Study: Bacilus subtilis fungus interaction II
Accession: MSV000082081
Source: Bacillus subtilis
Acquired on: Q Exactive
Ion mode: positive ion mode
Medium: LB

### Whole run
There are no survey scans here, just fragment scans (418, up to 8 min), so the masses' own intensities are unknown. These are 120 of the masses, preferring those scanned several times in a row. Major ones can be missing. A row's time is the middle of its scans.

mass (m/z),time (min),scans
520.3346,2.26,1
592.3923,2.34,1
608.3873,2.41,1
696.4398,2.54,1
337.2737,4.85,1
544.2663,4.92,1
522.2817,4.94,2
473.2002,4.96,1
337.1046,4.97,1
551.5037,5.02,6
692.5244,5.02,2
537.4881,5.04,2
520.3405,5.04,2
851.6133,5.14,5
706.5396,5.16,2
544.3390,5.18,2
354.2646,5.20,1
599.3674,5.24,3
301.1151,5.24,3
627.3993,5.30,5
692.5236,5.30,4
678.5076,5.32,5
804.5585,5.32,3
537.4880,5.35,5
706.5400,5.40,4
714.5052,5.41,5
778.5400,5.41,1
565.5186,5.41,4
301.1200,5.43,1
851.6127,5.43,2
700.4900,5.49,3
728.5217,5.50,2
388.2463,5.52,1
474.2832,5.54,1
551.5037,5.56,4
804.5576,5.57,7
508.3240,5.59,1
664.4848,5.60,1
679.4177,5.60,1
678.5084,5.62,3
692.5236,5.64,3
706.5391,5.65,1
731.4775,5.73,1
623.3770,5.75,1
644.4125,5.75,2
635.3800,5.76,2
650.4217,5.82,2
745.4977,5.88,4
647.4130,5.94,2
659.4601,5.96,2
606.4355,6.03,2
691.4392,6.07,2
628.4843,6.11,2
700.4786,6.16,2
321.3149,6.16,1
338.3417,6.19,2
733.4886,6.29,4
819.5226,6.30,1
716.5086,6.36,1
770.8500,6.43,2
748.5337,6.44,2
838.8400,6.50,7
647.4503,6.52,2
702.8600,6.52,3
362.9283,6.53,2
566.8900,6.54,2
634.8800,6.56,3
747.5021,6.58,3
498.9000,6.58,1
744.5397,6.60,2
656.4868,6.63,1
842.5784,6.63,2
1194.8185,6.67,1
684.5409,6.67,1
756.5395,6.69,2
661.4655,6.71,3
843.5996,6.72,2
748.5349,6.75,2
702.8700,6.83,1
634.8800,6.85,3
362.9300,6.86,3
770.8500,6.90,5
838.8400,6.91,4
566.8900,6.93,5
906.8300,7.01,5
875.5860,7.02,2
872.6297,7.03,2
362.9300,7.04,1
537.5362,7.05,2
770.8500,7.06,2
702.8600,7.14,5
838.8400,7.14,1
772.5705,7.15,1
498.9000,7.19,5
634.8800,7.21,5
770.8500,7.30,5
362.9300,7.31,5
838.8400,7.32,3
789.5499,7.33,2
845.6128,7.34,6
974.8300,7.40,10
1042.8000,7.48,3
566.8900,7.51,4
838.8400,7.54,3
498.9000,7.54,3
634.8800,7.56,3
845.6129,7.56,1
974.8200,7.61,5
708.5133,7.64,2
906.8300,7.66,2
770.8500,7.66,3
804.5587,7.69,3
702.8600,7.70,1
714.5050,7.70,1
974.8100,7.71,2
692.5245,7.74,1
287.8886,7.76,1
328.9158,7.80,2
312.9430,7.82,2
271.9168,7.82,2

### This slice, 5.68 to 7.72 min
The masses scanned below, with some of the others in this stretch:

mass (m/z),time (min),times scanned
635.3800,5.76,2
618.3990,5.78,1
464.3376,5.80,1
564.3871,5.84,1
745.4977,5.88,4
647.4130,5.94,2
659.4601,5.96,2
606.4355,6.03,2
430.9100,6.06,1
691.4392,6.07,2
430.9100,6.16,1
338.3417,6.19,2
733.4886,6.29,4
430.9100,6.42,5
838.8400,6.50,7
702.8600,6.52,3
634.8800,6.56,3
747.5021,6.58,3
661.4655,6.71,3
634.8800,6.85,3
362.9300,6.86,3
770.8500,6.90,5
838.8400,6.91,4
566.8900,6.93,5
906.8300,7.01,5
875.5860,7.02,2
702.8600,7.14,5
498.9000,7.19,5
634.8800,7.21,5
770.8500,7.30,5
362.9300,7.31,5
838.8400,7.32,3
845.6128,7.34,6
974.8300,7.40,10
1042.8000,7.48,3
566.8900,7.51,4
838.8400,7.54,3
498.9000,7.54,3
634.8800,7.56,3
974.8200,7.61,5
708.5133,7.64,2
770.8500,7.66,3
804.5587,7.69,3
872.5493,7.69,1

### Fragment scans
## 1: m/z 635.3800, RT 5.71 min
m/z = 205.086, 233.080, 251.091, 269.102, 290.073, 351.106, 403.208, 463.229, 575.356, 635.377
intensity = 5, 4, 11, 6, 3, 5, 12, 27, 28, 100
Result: Ion formula probably C33H56NaO10+. Estimated probability 0.70.
Assigned peaks:
635.377 precursor
575.356 C31H52NaO8+ (loss of C2H4O2)
463.229 C23H36NaO8+ (loss of C10H20O2)
403.208 C21H32NaO6+
351.106 C15H20NaO8+
269.102 C13H17O6+
251.091 C13H15O5+
233.080 C13H13O4+
205.086 C12H13O3+

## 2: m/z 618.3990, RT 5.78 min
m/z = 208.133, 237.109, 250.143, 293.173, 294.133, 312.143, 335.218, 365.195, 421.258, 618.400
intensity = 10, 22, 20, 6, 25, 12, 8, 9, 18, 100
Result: Candidate ion formulas, none certain: C33H57NNaO8+ 0.40.

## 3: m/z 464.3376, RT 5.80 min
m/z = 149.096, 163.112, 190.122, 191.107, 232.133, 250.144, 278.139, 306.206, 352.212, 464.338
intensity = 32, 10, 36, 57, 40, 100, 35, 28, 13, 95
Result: Composition C27H46NO5+; not identified further. Estimated probability 0.92.
Assigned peaks:
464.338 precursor
352.212 C19H30NO5+ (loss of C8H16)
306.206 C18H28NO3+ (loss of C9H18O2)
278.139 C15H20NO4+ (loss of C12H26O)
250.144 C14H20NO3+
232.133 C14H18NO2+
191.107 C12H15O2+
190.122 C12H16NO+
163.112 C11H15O+
149.096 C10H13O+

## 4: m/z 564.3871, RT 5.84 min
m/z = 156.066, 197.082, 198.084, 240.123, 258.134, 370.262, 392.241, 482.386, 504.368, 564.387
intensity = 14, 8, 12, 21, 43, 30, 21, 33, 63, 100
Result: C30H55NNaO7+; most likely C30H55NO7 as [M+Na]+. No structure assigned. Estimated probability 0.96.
Assigned peaks:
564.387 precursor
504.368 C28H51NNaO5+ (loss of C2H4O2)
482.386 C28H52NO5+ (loss of C2H3NaO2)
392.241 C20H35NNaO5+ (loss of C10H20O2)
258.134 C12H20NO5+
240.123 C12H18NO4+
197.082 C10H13O4+
156.066 C7H10NO3+

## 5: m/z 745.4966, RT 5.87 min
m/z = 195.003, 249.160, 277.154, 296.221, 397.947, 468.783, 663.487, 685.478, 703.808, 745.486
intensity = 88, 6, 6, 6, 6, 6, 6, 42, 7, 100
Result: Ion formula probably C38H75NaO10P+. Estimated probability 0.54.
Assigned peaks:
685.478 C36H71NaO8P+ (loss of C2H4O2)
277.154 C11H27NaO4P+
195.003 C3H9NaO6P+

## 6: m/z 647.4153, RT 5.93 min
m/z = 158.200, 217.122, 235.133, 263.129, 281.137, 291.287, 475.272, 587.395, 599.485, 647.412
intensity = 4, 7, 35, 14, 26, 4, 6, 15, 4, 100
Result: Ion formula probably C35H60NaO9+. Estimated probability 0.76.
Assigned peaks:
647.412 precursor
281.137 C13H22NaO5+
263.129 C15H19O4+
235.133 C14H19O3+
217.122 C14H17O2+

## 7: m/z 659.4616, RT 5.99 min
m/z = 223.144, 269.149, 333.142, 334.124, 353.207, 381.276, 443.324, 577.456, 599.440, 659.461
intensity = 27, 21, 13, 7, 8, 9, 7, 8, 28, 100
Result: Ion formula probably C36H64N2NaO7+. Estimated probability 0.59.
Assigned peaks:
659.461 precursor
599.440 C34H60N2NaO5+ (loss of C2H4O2)
443.324 C25H44N2NaO3+
333.142 C15H22N2NaO5+
269.149 C13H21N2O4+
223.144 C12H19N2O2+

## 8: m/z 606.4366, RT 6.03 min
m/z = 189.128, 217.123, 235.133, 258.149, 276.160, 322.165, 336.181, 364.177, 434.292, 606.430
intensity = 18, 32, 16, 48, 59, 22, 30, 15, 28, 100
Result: Candidate ion formulas, none certain: C35H60NO7+ 0.80. Under C35H60NO7+: assigned product ions: 434.292 C25H40NO5+, 364.177 C19H26NO6+, 336.181 C18H26NO5+, 322.165 C17H24NO5+, 276.160 C16H22NO3+, 258.149 C16H20NO2+, 235.133 C14H19O3+, 217.123 C14H17O2+, 189.128 C13H17O+.

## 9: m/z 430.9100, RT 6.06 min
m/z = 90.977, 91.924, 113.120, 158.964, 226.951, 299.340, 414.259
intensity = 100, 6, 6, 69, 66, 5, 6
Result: Reads as salt cluster ion. Estimated probability 0.80.

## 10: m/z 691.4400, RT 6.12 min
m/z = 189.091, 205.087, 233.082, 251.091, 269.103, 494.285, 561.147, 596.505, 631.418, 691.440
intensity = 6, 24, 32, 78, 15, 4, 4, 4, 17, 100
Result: Precursor loses C2H4O2 to 631.418. Candidate ion formulas, none certain: C39H63O10+ 0.23.

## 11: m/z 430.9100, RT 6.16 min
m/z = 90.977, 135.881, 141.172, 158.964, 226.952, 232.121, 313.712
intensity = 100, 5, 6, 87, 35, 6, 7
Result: Reads as salt cluster ion. Estimated probability 0.80.

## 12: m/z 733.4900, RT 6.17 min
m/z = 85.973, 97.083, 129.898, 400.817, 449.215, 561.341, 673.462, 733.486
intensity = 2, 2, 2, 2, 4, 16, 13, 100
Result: Ion formula probably C37H73NaO10P+. What was isolated is the M+2 isotope of that ion.

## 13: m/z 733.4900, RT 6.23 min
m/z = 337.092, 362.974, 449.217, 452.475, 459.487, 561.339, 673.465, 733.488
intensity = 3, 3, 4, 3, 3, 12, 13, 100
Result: Ion formula probably C37H73NaO10P+. What was isolated is the M+2 isotope of that ion.

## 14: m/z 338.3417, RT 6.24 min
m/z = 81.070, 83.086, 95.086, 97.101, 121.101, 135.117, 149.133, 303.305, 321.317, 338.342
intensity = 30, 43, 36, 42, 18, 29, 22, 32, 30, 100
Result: C22H44NO+; most likely C22H43NO as [M+H]+. No structure assigned. Estimated probability 0.95. Class: Fatty Acyls.
Assigned peaks:
338.342 precursor
321.317 C22H41O+ (loss of NH3)
303.305 C22H39+ (loss of H2O + NH3)
149.133 C11H17+
135.117 C10H15+
121.101 C9H13+
97.101 C7H13+
95.086 C7H11+
83.086 C6H11+
81.070 C6H9+

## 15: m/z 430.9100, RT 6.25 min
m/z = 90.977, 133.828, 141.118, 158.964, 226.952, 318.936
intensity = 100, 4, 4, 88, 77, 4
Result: Reads as salt cluster ion. Estimated probability 0.80.

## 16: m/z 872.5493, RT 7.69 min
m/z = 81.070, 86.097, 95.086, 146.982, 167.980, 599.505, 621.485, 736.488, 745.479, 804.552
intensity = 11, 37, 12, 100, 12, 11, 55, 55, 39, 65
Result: Small ions: 95.086 C7H11+, 86.097 C5H12N+, 81.070 C6H9+. Often a marker: 86.097 (leucine or isoleucine immonium); isomers are possible.

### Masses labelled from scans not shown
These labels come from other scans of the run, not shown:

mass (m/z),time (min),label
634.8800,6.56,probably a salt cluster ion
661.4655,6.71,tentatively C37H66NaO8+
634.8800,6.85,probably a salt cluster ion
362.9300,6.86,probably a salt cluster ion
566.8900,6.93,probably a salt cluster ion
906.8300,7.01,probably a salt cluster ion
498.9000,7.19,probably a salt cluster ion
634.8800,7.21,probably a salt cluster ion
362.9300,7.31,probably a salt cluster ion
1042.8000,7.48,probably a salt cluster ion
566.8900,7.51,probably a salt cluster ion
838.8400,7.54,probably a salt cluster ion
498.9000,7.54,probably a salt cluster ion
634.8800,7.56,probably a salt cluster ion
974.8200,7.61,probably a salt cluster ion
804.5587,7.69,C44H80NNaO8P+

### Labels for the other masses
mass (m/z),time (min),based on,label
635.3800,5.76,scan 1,tentatively C33H56NaO10+
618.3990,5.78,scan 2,unassigned
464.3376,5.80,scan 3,C27H46NO5+
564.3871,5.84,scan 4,probably C30H55NO7 [M+Na]+
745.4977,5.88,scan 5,tentatively C38H75NaO10P+
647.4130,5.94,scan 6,tentatively C35H60NaO9+
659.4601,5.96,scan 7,tentatively C36H64N2NaO7+
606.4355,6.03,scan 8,unassigned
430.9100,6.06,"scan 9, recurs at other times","probably a salt cluster ion (perhaps background, or a peak's tail)"
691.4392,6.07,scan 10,unassigned
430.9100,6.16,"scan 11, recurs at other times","probably a salt cluster ion (perhaps background, or a peak's tail)"
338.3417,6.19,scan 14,probably C22H43NO [M+H]+
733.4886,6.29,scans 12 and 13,perhaps an isotope peak of C37H73NaO10P+
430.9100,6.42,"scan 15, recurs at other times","probably a salt cluster ion (perhaps background, or a peak's tail)"
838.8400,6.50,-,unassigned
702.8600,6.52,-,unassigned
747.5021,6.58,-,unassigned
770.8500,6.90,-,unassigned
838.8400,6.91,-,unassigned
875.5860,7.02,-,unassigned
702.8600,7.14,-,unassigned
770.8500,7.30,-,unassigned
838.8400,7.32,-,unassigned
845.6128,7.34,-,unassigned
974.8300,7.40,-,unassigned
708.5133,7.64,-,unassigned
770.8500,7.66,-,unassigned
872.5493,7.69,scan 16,unassigned